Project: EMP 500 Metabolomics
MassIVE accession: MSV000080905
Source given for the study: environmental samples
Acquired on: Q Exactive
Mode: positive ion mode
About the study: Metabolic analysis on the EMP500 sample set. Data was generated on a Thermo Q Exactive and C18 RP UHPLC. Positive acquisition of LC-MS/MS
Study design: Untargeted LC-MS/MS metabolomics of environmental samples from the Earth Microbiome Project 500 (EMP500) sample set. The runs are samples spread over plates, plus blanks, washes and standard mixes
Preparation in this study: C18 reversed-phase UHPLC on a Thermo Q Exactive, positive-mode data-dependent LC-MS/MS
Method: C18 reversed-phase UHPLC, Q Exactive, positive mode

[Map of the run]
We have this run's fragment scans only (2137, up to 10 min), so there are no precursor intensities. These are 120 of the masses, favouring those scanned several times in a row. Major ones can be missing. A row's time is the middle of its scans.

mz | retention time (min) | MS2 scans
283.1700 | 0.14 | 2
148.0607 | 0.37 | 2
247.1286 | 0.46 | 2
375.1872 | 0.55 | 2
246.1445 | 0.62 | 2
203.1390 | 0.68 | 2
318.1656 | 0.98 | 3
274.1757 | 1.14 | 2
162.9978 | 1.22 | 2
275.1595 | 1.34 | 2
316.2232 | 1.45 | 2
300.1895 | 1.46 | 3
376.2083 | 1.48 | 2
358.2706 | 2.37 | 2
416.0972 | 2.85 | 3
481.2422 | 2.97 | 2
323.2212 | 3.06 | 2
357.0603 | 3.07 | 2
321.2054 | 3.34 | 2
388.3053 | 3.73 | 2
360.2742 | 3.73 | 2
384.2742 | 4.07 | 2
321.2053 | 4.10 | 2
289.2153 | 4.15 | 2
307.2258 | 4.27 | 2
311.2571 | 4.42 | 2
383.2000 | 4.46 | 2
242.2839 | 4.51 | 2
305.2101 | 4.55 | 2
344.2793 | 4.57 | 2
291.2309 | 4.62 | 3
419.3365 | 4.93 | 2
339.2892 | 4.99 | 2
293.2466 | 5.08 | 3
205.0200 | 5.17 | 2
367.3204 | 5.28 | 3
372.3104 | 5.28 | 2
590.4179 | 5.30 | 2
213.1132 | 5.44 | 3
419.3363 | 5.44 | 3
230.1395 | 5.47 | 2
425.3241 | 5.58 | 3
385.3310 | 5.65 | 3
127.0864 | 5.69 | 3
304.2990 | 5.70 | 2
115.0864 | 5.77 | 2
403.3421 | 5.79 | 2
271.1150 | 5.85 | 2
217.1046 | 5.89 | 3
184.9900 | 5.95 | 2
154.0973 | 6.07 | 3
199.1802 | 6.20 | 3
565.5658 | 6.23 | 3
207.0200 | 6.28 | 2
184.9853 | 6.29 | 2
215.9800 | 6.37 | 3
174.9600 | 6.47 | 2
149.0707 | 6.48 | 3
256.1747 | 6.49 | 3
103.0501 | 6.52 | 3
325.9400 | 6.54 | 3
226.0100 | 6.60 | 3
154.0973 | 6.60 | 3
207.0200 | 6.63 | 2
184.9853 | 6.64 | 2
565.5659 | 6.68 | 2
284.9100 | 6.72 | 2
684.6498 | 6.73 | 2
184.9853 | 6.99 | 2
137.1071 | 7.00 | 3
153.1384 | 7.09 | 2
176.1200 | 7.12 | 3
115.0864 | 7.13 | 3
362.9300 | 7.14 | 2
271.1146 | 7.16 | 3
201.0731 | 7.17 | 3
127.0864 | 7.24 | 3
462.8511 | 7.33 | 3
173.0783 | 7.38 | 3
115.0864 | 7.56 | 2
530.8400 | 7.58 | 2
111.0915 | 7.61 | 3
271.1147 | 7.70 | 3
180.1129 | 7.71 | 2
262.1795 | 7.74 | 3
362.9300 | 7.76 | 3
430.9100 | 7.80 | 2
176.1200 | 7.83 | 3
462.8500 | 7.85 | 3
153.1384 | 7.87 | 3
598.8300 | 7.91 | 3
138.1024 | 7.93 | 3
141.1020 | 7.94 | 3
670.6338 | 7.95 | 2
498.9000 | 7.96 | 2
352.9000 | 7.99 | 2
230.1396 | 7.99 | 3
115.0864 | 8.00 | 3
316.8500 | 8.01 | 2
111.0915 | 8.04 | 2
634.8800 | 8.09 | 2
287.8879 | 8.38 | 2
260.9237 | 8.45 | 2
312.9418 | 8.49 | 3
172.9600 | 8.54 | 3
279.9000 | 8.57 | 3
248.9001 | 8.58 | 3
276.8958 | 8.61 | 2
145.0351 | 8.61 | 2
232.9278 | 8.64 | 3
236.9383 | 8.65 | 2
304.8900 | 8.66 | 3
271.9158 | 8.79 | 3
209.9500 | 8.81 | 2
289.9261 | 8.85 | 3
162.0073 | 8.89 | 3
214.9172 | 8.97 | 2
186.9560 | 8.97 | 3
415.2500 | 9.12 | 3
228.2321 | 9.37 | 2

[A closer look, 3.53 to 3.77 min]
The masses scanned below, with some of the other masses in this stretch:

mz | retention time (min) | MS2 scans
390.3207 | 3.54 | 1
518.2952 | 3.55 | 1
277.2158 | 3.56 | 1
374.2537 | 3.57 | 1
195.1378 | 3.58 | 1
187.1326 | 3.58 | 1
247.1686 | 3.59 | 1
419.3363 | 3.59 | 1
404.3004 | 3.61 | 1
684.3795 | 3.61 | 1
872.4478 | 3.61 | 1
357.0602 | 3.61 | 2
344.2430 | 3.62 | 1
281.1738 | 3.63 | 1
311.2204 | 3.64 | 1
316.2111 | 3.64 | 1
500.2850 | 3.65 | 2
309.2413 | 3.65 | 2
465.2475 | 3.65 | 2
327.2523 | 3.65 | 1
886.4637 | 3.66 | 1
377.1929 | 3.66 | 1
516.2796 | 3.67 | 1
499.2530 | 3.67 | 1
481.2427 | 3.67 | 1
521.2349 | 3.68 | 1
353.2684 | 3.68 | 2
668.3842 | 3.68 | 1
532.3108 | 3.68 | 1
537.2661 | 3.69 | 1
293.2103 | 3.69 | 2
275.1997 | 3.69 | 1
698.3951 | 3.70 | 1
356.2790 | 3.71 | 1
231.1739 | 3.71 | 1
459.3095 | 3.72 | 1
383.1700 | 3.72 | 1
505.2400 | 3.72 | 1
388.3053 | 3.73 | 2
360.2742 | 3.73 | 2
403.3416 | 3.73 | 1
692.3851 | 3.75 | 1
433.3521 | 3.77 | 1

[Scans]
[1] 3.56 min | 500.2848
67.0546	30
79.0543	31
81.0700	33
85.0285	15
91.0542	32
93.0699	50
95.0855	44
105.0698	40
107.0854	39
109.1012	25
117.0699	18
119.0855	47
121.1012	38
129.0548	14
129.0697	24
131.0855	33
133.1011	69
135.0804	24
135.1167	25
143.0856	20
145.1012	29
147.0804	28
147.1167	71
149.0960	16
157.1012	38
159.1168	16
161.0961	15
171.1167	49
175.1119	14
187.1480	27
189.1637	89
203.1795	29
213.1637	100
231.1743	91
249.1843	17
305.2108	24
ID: C25H42NO9+; most likely C25H38O9 as [M+NH4]+. No structure assigned.
Peaks:
  67.0546 = C5H7+
  79.0543 = C6H7+
  81.0700 = C6H9+
  85.0285 = C4H5O2+
  91.0542 = C7H7+
  93.0699 = C7H9+
  95.0855 = C7H11+
  105.0698 = C8H9+
  107.0854 = C8H11+
  109.1012 = C8H13+
  117.0699 = C9H9+
  119.0855 = C9H11+
  121.1012 = C9H13+
  129.0548 = C6H9O3+
  129.0697 = C10H9+
  131.0855 = C10H11+
  133.1011 = C10H13+
  135.0804 = C9H11O+
  135.1167 = C10H15+
  143.0856 = C11H11+
  145.1012 = C11H13+
  147.0804 = C10H11O+
  147.1167 = C11H15+
  149.0960 = C10H13O+
  157.1012 = C12H13+
  159.1168 = C12H15+
  161.0961 = C11H13O+
  171.1167 = C13H15+
  175.1119 = C12H15O+
  187.1480 = C14H19+
  189.1637 = C14H21+
  203.1795 = C15H23+
  213.1637 = C16H21+
  231.1743 = C16H23O+
  249.1843 = C16H25O2+
  305.2108 = C19H29O3+

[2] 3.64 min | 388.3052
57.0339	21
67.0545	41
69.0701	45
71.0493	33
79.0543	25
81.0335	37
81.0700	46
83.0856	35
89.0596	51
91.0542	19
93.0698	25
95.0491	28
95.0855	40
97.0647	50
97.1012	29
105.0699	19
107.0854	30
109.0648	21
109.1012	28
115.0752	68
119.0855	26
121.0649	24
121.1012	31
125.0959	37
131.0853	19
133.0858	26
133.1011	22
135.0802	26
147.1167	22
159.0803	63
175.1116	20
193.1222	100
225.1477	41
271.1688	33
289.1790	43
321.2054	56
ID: C21H42NO5+; most likely C21H38O5 as [M+NH4]+. No structure assigned. This scan alone may not settle the call.
Peaks:
  57.0339 = C3H5O+
  67.0545 = C5H7+
  69.0701 = C5H9+
  71.0493 = C4H7O+
  79.0543 = C6H7+
  81.0335 = C5H5O+
  81.0700 = C6H9+
  83.0856 = C6H11+
  91.0542 = C7H7+
  93.0698 = C7H9+
  95.0491 = C6H7O+
  95.0855 = C7H11+
  97.0647 = C6H9O+
  97.1012 = C7H13+
  105.0699 = C8H9+
  107.0854 = C8H11+
  109.0648 = C7H9O+
  109.1012 = C8H13+
  115.0752 = C6H11O2+
  119.0855 = C9H11+
  121.0649 = C8H9O+
  121.1012 = C9H13+
  125.0959 = C8H13O+
  131.0853 = C10H11+
  133.1011 = C10H13+
  135.0802 = C9H11O+
  147.1167 = C11H15+
  159.0803 = C11H11O+
  175.1116 = C12H15O+
  193.1222 = C12H17O2+

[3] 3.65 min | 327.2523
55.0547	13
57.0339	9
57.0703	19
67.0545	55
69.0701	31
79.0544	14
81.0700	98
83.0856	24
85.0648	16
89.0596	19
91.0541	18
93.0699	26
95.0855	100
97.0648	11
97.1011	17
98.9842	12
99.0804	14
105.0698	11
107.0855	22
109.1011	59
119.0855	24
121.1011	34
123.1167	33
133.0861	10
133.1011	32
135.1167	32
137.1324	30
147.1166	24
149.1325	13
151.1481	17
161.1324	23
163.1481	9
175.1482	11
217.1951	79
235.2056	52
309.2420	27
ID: A weak lead: MG 16:2, C19H34O4, [M+H]+.
Peaks:
  55.0547 = C4H7+
  57.0339 = C3H5O+
  57.0703 = C4H9+
  67.0545 = C5H7+
  69.0701 = C5H9+
  79.0544 = C6H7+
  81.0700 = C6H9+
  83.0856 = C6H11+
  85.0648 = C5H9O+
  91.0541 = C7H7+
  93.0699 = C7H9+
  95.0855 = C7H11+
  97.0648 = C6H9O+
  97.1011 = C7H13+
  99.0804 = C6H11O+
  105.0698 = C8H9+
  107.0855 = C8H11+
  109.1011 = C8H13+
  119.0855 = C9H11+
  121.1011 = C9H13+
  123.1167 = C9H15+
  133.1011 = C10H13+
  135.1167 = C10H15+
  137.1324 = C10H17+
  147.1166 = C11H15+
  149.1325 = C11H17+
  151.1481 = C11H19+
  161.1324 = C12H17+
  163.1481 = C12H19+
  175.1482 = C13H19+
  217.1951 = C16H25+
  235.2056 = C16H27O+
  309.2420 = C19H33O3+

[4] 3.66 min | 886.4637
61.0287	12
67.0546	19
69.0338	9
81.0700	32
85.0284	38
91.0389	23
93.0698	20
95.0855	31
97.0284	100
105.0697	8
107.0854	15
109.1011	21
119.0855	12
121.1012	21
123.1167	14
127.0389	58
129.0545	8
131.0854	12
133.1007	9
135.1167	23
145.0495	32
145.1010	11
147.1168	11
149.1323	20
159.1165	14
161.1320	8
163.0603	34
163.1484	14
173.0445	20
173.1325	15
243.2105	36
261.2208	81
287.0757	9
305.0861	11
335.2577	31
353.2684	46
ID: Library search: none. No confident formula. Small ions: 173.1325 C13H17+, 163.1484 C12H19+, 161.1320 C12H17+, 159.1165 C12H15+, 149.1323 C11H17+, 147.1168 C11H15+, 145.1010 C11H13+, 135.1167 C10H15+, 133.1007 C10H13+, 131.0854 C10H11+, 123.1167 C9H15+, 121.1012 C9H13+, 119.0855 C9H11+, 109.1011 C8H13+, 107.0854 C8H11+, 105.0697 C8H9+, 95.0855 C7H11+, 93.0698 C7H9+, 91.0389 C3H7O3+, 85.0284 C4H5O2+, 81.0700 C6H9+, 69.0338 C4H5O+, 67.0546 C5H7+, 61.0287 C2H5O2+.

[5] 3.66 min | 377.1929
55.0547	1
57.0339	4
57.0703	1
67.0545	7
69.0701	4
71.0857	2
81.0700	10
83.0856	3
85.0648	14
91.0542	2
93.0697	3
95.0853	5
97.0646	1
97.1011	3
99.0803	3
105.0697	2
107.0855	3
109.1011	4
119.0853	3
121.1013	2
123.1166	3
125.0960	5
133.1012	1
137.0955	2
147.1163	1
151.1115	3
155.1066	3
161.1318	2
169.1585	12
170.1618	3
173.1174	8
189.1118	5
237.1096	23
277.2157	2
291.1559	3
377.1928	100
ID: C19H30NaO6+; most likely C19H30O6 as [M+Na]+. No structure assigned.
Peaks:
  55.0547 = C4H7+
  57.0339 = C3H5O+
  57.0703 = C4H9+
  67.0545 = C5H7+
  69.0701 = C5H9+
  71.0857 = C5H11+
  81.0700 = C6H9+
  83.0856 = C6H11+
  85.0648 = C5H9O+
  91.0542 = C7H7+
  93.0697 = C7H9+
  95.0853 = C7H11+
  97.0646 = C6H9O+
  97.1011 = C7H13+
  99.0803 = C6H11O+
  105.0697 = C8H9+
  107.0855 = C8H11+
  109.1011 = C8H13+
  119.0853 = C9H11+
  121.1013 = C9H13+
  123.1166 = C9H15+
  125.0960 = C8H13O+
  133.1012 = C10H13+
  137.0955 = C9H13O+
  147.1163 = C11H15+
  151.1115 = C10H15O+
  155.1066 = C9H15O2+
  161.1318 = C12H17+
  169.1585 = C11H21O+
  173.1174 = C9H17O3+
  189.1118 = C9H17O4+
  237.1096 = C11H18NaO4+
  291.1559 = C15H24NaO4+
  377.1928 = precursor

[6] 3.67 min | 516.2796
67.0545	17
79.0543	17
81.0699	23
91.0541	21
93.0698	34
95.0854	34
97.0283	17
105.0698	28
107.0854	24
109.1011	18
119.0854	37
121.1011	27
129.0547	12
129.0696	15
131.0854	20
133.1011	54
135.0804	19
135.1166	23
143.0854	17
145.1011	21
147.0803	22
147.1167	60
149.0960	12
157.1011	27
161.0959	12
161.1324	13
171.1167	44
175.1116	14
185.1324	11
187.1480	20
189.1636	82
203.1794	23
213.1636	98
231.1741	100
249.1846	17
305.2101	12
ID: C25H42NO10+; most likely C25H38O10 as [M+NH4]+. No structure assigned.
Peaks:
  67.0545 = C5H7+
  79.0543 = C6H7+
  81.0699 = C6H9+
  91.0541 = C7H7+
  93.0698 = C7H9+
  95.0854 = C7H11+
  97.0283 = C5H5O2+
  105.0698 = C8H9+
  107.0854 = C8H11+
  109.1011 = C8H13+
  119.0854 = C9H11+
  121.1011 = C9H13+
  129.0547 = C6H9O3+
  129.0696 = C10H9+
  131.0854 = C10H11+
  133.1011 = C10H13+
  135.0804 = C9H11O+
  135.1166 = C10H15+
  143.0854 = C11H11+
  145.1011 = C11H13+
  147.0803 = C10H11O+
  147.1167 = C11H15+
  149.0960 = C10H13O+
  157.1011 = C12H13+
  161.0959 = C11H13O+
  161.1324 = C12H17+
  171.1167 = C13H15+
  175.1116 = C12H15O+
  185.1324 = C14H17+
  187.1480 = C14H19+
  189.1636 = C14H21+
  203.1794 = C15H23+
  213.1636 = C16H21+
  231.1741 = C16H23O+
  249.1846 = C16H25O2+
  305.2101 = C19H29O3+

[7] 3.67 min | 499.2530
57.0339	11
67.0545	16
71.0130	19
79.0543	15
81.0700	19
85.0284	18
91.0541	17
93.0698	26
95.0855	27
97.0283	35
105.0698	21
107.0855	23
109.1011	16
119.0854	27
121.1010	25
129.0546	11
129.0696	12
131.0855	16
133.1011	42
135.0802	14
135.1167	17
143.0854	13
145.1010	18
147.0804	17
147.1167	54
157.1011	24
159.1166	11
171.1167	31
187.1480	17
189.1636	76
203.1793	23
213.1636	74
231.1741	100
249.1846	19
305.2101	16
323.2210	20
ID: Elutes with scan 6, and together they fit one molecule, C25H38O10, as [M+NH4]+ there and [M+H]+ here. The ion is then C25H39O10+.
Peaks:
  57.0339 = C3H5O+
  67.0545 = C5H7+
  71.0130 = C3H3O2+
  79.0543 = C6H7+
  81.0700 = C6H9+
  85.0284 = C4H5O2+
  91.0541 = C7H7+
  93.0698 = C7H9+
  95.0855 = C7H11+
  97.0283 = C5H5O2+
  105.0698 = C8H9+
  107.0855 = C8H11+
  109.1011 = C8H13+
  119.0854 = C9H11+
  121.1010 = C9H13+
  129.0546 = C6H9O3+
  129.0696 = C10H9+
  131.0855 = C10H11+
  133.1011 = C10H13+
  135.0802 = C9H11O+
  135.1167 = C10H15+
  143.0854 = C11H11+
  145.1010 = C11H13+
  147.0804 = C10H11O+
  147.1167 = C11H15+
  157.1011 = C12H13+
  159.1166 = C12H15+
  171.1167 = C13H15+
  187.1480 = C14H19+
  189.1636 = C14H21+
  203.1793 = C15H23+
  213.1636 = C16H21+
  231.1741 = C16H23O+
  249.1846 = C16H25O2+
  305.2101 = C19H29O3+
  323.2210 = C19H31O4+

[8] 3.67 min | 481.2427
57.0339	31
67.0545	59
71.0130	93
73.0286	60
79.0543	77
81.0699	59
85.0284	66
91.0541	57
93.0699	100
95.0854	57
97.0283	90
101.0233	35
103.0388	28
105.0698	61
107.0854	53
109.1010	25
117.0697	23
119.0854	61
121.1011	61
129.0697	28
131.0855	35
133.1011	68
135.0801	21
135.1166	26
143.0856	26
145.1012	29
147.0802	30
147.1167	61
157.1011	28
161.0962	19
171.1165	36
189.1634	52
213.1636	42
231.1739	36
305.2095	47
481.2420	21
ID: Appears at about the same time as scan 6, and together they fit one molecule, C25H38O10, as [M+NH4]+ there and [M+H-H2O]+ here. The ion is then C25H37O9+.
Peaks:
  57.0339 = C3H5O+
  67.0545 = C5H7+
  71.0130 = C3H3O2+
  73.0286 = C3H5O2+
  79.0543 = C6H7+
  81.0699 = C6H9+
  85.0284 = C4H5O2+
  91.0541 = C7H7+
  93.0699 = C7H9+
  95.0854 = C7H11+
  97.0283 = C5H5O2+
  101.0233 = C4H5O3+
  103.0388 = C4H7O3+
  105.0698 = C8H9+
  107.0854 = C8H11+
  109.1010 = C8H13+
  117.0697 = C9H9+
  119.0854 = C9H11+
  121.1011 = C9H13+
  129.0697 = C10H9+
  131.0855 = C10H11+
  133.1011 = C10H13+
  135.0801 = C9H11O+
  135.1166 = C10H15+
  143.0856 = C11H11+
  145.1012 = C11H13+
  147.0802 = C10H11O+
  147.1167 = C11H15+
  157.1011 = C12H13+
  161.0962 = C11H13O+
  171.1165 = C13H15+
  189.1634 = C14H21+
  213.1636 = C16H21+
  231.1739 = C16H23O+
  305.2095 = C19H29O3+
  481.2420 = precursor

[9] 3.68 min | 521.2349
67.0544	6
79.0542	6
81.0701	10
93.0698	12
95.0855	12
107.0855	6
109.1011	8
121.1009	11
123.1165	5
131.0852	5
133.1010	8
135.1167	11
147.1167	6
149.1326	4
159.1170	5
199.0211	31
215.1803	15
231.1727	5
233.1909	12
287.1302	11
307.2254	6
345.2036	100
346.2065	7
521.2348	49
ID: Appears at about the same time as scan 6, and together they fit one molecule, C25H38O10, as [M+NH4]+ there and [M+Na]+ here. The ion is then C25H38NaO10+.
Peaks:
  67.0544 = C5H7+
  79.0542 = C6H7+
  81.0701 = C6H9+
  93.0698 = C7H9+
  95.0855 = C7H11+
  107.0855 = C8H11+
  109.1011 = C8H13+
  121.1009 = C9H13+
  123.1165 = C9H15+
  131.0852 = C10H11+
  133.1010 = C10H13+
  135.1167 = C10H15+
  147.1167 = C11H15+
  149.1326 = C11H17+
  159.1170 = C12H15+
  199.0211 = C6H8NaO6+
  215.1803 = C16H23+
  231.1727 = C14H24NaO+
  233.1909 = C16H25O+
  345.2036 = C19H30NaO4+
  521.2348 = precursor

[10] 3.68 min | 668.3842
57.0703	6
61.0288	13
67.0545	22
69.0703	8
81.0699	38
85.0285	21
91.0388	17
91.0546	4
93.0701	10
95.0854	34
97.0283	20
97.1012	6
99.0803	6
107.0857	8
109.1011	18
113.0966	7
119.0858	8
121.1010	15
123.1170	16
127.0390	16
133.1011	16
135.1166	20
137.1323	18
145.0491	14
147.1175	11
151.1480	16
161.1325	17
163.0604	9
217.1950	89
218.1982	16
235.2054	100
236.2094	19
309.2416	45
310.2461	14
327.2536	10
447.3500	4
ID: Ion formula probably C31H58NO14+.
Peaks:
  57.0703 = C4H9+
  61.0288 = C2H5O2+
  67.0545 = C5H7+
  69.0703 = C5H9+
  81.0699 = C6H9+
  85.0285 = C4H5O2+
  91.0388 = C3H7O3+
  91.0546 = C7H7+
  93.0701 = C7H9+
  95.0854 = C7H11+
  97.0283 = C5H5O2+
  97.1012 = C7H13+
  99.0803 = C6H11O+
  107.0857 = C8H11+
  109.1011 = C8H13+
  113.0966 = C7H13O+
  119.0858 = C9H11+
  121.1010 = C9H13+
  123.1170 = C9H15+
  127.0390 = C6H7O3+
  133.1011 = C10H13+
  135.1166 = C10H15+
  137.1323 = C10H17+
  145.0491 = C6H9O4+
  147.1175 = C11H15+
  151.1480 = C11H19+
  161.1325 = C12H17+
  163.0604 = C6H11O5+
  217.1950 = C16H25+
  235.2054 = C16H27O+
  309.2416 = C19H33O3+
  327.2536 = C19H35O4+

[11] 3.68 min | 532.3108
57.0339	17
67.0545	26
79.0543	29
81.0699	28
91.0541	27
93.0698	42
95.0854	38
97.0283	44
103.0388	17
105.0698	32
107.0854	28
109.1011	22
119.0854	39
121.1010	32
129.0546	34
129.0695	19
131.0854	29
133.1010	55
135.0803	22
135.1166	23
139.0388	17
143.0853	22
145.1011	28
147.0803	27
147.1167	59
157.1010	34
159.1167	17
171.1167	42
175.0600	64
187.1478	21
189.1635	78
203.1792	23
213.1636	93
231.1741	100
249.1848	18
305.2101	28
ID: C26H46NO10+; most likely C26H42O10 as [M+NH4]+. No structure assigned.
Peaks:
  57.0339 = C3H5O+
  67.0545 = C5H7+
  79.0543 = C6H7+
  81.0699 = C6H9+
  91.0541 = C7H7+
  93.0698 = C7H9+
  95.0854 = C7H11+
  97.0283 = C5H5O2+
  103.0388 = C4H7O3+
  105.0698 = C8H9+
  107.0854 = C8H11+
  109.1011 = C8H13+
  119.0854 = C9H11+
  121.1010 = C9H13+
  129.0546 = C6H9O3+
  129.0695 = C10H9+
  131.0854 = C10H11+
  133.1010 = C10H13+
  135.0803 = C9H11O+
  135.1166 = C10H15+
  139.0388 = C7H7O3+
  143.0853 = C11H11+
  145.1011 = C11H13+
  147.0803 = C10H11O+
  147.1167 = C11H15+
  157.1010 = C12H13+
  159.1167 = C12H15+
  171.1167 = C13H15+
  175.0600 = C7H11O5+
  187.1478 = C14H19+
  189.1635 = C14H21+
  203.1792 = C15H23+
  213.1636 = C16H21+
  231.1741 = C16H23O+
  249.1848 = C16H25O2+
  305.2101 = C19H29O3+

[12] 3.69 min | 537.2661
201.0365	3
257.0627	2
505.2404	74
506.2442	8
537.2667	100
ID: Elutes with scan 11, and the two masses fit one molecule, C26H42O10, as [M+NH4]+ there and [M+Na]+ here. That would make the ion C26H42NaO10+.
Peaks:
  505.2404 = C25H38NaO9+
  537.2667 = precursor

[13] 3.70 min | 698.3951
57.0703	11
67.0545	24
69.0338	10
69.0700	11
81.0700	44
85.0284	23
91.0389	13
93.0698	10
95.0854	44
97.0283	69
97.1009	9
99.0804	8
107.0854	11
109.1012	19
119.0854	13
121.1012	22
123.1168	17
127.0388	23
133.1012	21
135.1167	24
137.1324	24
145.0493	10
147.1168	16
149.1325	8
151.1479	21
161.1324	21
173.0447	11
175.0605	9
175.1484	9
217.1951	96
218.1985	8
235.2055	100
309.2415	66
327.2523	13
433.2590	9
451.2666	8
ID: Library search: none. Tentative formulas, best first: C32H60NO15+ 0.28. Small ions: 161.1324 C12H17+, 151.1479 C11H19+, 149.1325 C11H17+, 147.1168 C11H15+, 137.1324 C10H17+, 135.1167 C10H15+, 133.1012 C10H13+, 123.1168 C9H15+, 121.1012 C9H13+, 119.0854 C9H11+, 109.1012 C8H13+, 107.0854 C8H11+, 97.1009 C7H13+, 95.0854 C7H11+, 93.0698 C7H9+, 91.0389 C3H7O3+, 85.0284 C4H5O2+, 81.0700 C6H9+, 69.0700 C5H9+, 69.0338 C4H5O+, 67.0545 C5H7+, 57.0703 C4H9+.

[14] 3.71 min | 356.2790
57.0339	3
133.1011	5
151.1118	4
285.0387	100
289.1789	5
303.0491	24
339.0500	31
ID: Composition C20H38NO4+; not identified further. This scan alone may not settle the call. Much of the strong signal is not assigned to this ion.

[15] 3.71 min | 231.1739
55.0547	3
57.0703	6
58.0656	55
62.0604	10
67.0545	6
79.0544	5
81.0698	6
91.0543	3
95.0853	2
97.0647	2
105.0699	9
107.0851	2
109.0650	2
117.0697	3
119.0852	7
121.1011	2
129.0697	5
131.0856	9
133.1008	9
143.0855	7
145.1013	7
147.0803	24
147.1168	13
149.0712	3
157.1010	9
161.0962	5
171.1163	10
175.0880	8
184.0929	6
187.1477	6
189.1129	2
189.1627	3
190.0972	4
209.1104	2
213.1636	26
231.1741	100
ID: Ion formula probably C16H23O+.
Chance of each structure for C16H22O [M+H]+:
  16-oxatetracyclo[8.7.0.02,7.011,15]heptadeca-7,13-diene, C1=CC2OCC3C4CCCCC4=CCC3C2C1: 6%
  C=C(C)C1CC=CC(C=O)=C2CCC(C)C2C1 (in silico): 4%
  C=C(C)C1C=CC(C=O)=C2CCC(C)C2CC1 (in silico): 3%
  other: 87%
Peaks:
  55.0547 = C4H7+
  57.0703 = C4H9+
  67.0545 = C5H7+
  79.0544 = C6H7+
  81.0698 = C6H9+
  91.0543 = C7H7+
  95.0853 = C7H11+
  97.0647 = C6H9O+
  105.0699 = C8H9+
  107.0851 = C8H11+
  109.0650 = C7H9O+
  117.0697 = C9H9+
  119.0852 = C9H11+
  121.1011 = C9H13+
  129.0697 = C10H9+
  131.0856 = C10H11+
  133.1008 = C10H13+
  143.0855 = C11H11+
  145.1013 = C11H13+
  147.0803 = C10H11O+
  147.1168 = C11H15+
  157.1010 = C12H13+
  161.0962 = C11H13O+
  171.1163 = C13H15+
  187.1477 = C14H19+
  189.1627 = C14H21+
  213.1636 = C16H21+
  231.1741 = precursor

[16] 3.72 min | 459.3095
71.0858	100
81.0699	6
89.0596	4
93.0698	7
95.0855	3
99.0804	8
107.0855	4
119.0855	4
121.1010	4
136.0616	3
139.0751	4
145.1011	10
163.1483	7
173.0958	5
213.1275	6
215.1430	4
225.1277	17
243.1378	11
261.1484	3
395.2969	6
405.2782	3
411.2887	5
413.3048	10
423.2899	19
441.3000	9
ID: Composition C28H43O5+; not identified further.
Peaks:
  71.0858 = C5H11+
  81.0699 = C6H9+
  93.0698 = C7H9+
  99.0804 = C6H11O+
  107.0855 = C8H11+
  119.0855 = C9H11+
  145.1011 = C11H13+
  163.1483 = C12H19+
  173.0958 = C12H13O+
  213.1275 = C15H17O+
  225.1277 = C16H17O+
  243.1378 = C16H19O2+
  395.2969 = C27H39O2+
  411.2887 = C27H39O3+
  413.3048 = C27H41O3+
  423.2899 = C28H39O3+
  441.3000 = C28H41O4+

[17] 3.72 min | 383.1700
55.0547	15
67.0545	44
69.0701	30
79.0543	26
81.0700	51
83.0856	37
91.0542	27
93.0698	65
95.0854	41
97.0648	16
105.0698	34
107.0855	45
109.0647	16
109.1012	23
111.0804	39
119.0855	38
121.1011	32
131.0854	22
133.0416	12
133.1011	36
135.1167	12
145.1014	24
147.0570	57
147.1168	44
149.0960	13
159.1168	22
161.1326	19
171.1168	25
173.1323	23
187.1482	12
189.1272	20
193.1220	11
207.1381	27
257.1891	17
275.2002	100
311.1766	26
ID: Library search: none. No confident formula. Neutral losses: C6H8O6 to 207.1381. Small ions: 173.1323 C13H17+, 171.1168 C13H15+, 161.1326 C12H17+, 159.1168 C12H15+, 147.1168 C11H15+, 145.1014 C11H13+, 135.1167 C10H15+, 133.1011 C10H13+, 131.0854 C10H11+, 121.1011 C9H13+, 119.0855 C9H11+, 109.1012 C8H13+, 107.0855 C8H11+, 105.0698 C8H9+, 95.0854 C7H11+, 93.0698 C7H9+, 91.0542 C7H7+, 83.0856 C6H11+, 81.0700 C6H9+, 79.0543 C6H7+, 69.0701 C5H9+, 67.0545 C5H7+, 55.0547 C4H7+.

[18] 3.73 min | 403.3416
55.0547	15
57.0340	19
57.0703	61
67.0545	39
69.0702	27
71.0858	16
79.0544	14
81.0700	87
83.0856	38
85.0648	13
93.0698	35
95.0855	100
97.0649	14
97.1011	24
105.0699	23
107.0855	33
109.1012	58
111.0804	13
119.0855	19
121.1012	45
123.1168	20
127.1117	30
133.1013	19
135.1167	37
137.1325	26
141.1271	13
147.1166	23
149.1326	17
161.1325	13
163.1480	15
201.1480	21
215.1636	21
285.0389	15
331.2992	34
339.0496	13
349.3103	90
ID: C23H47O5+; most likely C23H46O5 as [M+H]+. No structure assigned. Likely class: Fatty Acyls.
Peaks:
  55.0547 = C4H7+
  57.0340 = C3H5O+
  57.0703 = C4H9+
  67.0545 = C5H7+
  69.0702 = C5H9+
  71.0858 = C5H11+
  79.0544 = C6H7+
  81.0700 = C6H9+
  83.0856 = C6H11+
  85.0648 = C5H9O+
  93.0698 = C7H9+
  95.0855 = C7H11+
  97.0649 = C6H9O+
  97.1011 = C7H13+
  105.0699 = C8H9+
  107.0855 = C8H11+
  109.1012 = C8H13+
  111.0804 = C7H11O+
  119.0855 = C9H11+
  121.1012 = C9H13+
  123.1168 = C9H15+
  127.1117 = C8H15O+
  133.1013 = C10H13+
  135.1167 = C10H15+
  137.1325 = C10H17+
  141.1271 = C9H17O+
  147.1166 = C11H15+
  149.1326 = C11H17+
  161.1325 = C12H17+
  163.1480 = C12H19+
  201.1480 = C11H21O3+
  215.1636 = C12H23O3+
  331.2992 = C23H39O+
  349.3103 = C23H41O2+

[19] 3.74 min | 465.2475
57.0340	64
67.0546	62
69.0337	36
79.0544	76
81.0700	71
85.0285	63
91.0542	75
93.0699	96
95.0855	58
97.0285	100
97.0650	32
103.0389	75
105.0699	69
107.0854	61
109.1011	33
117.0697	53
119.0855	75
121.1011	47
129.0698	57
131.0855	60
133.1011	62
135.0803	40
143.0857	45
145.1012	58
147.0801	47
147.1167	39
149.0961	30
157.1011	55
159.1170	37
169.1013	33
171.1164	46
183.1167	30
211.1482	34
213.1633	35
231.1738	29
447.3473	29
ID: C25H37O8+; most likely C25H36O8 as [M+H]+. No structure assigned.
Peaks:
  57.0340 = C3H5O+
  67.0546 = C5H7+
  69.0337 = C4H5O+
  79.0544 = C6H7+
  81.0700 = C6H9+
  85.0285 = C4H5O2+
  91.0542 = C7H7+
  93.0699 = C7H9+
  95.0855 = C7H11+
  97.0285 = C5H5O2+
  97.0650 = C6H9O+
  103.0389 = C4H7O3+
  105.0699 = C8H9+
  107.0854 = C8H11+
  109.1011 = C8H13+
  117.0697 = C9H9+
  119.0855 = C9H11+
  121.1011 = C9H13+
  129.0698 = C10H9+
  131.0855 = C10H11+
  133.1011 = C10H13+
  135.0803 = C9H11O+
  143.0857 = C11H11+
  145.1012 = C11H13+
  147.0801 = C10H11O+
  147.1167 = C11H15+
  149.0961 = C10H13O+
  157.1011 = C12H13+
  159.1170 = C12H15+
  169.1013 = C13H13+
  171.1164 = C13H15+
  183.1167 = C14H15+
  211.1482 = C16H19+
  213.1633 = C16H21+
  231.1738 = C16H23O+

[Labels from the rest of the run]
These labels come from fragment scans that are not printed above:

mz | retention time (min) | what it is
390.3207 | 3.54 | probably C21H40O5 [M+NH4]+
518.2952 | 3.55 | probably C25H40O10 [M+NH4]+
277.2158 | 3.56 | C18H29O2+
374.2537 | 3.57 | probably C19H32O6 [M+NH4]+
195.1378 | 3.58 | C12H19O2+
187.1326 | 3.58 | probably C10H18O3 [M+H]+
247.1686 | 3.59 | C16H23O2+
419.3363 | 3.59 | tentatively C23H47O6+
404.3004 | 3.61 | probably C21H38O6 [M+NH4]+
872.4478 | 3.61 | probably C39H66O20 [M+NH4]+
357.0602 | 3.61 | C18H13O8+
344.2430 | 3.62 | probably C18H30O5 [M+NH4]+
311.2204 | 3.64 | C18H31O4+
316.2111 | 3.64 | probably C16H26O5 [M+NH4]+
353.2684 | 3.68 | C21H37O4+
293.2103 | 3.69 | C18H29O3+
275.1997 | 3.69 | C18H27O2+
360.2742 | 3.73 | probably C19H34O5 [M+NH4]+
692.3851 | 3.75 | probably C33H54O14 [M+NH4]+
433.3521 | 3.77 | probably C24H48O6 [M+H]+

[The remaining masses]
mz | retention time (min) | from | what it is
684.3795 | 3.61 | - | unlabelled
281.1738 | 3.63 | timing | probably [M+H-H2O]+ of the molecule that gives 316.2111 (C16H26O5)
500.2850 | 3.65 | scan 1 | probably C25H38O9 [M+NH4]+
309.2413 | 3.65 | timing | probably [M+H-H2O]+ of the molecule that gives 327.2523 (tentatively MG 16:2)
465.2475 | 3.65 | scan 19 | probably C25H36O8 [M+H]+
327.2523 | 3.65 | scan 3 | tentatively MG 16:2, C19H34O4 [M+H]+
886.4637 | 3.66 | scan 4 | unlabelled
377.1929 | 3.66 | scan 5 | probably C19H30O6 [M+Na]+
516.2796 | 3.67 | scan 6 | probably C25H38O10 [M+NH4]+
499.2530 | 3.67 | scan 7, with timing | probably [M+H]+ of the molecule that gives 516.2796 (C25H38O10)
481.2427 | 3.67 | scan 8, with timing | probably [M+H-H2O]+ of the molecule that gives 516.2796 (C25H38O10)
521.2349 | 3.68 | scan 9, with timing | probably [M+Na]+ of the molecule that gives 516.2796 (C25H38O10)
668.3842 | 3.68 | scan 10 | tentatively C31H58NO14+
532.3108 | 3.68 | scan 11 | probably C26H42O10 [M+NH4]+
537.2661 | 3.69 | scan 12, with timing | probably [M+Na]+ of the molecule that gives 532.3108 (C26H42O10)
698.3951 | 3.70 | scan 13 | unlabelled
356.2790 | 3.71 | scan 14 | probably C20H38NO4+ (the spectrum may be mixed)
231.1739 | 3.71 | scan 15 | tentatively C16H23O+
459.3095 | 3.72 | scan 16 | C28H43O5+
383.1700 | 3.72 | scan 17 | unlabelled
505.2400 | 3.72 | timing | probably [M+Na]+ of the molecule that gives 500.2850 (C25H38O9)
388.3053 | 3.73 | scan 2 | probably C21H38O5 [M+NH4]+
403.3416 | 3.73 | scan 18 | probably C23H46O5 [M+H]+

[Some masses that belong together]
- At 3.64 min, 2 masses probably come from one molecule, C16H26O5: 316.2111 [M+NH4]+ and 281.1738 [M+H-H2O]+.
- At 3.65 min, 2 masses probably come from one molecule, C25H38O9: 500.2850 [M+NH4]+ and 505.2400 [M+Na]+.
- At 3.65 min, 2 masses probably come from one molecule, tentatively MG 16:2 (C19H34O4): 327.2523 [M+H]+ and 309.2413 [M+H-H2O]+.
- At 3.67 min, 4 masses probably come from one molecule, C25H38O10: 516.2796 [M+NH4]+, 499.2530 [M+H]+, 521.2349 [M+Na]+ and 481.2427 [M+H-H2O]+.
- At 3.68 min, 2 masses probably come from one molecule, C26H42O10: 532.3108 [M+NH4]+ and 537.2661 [M+Na]+.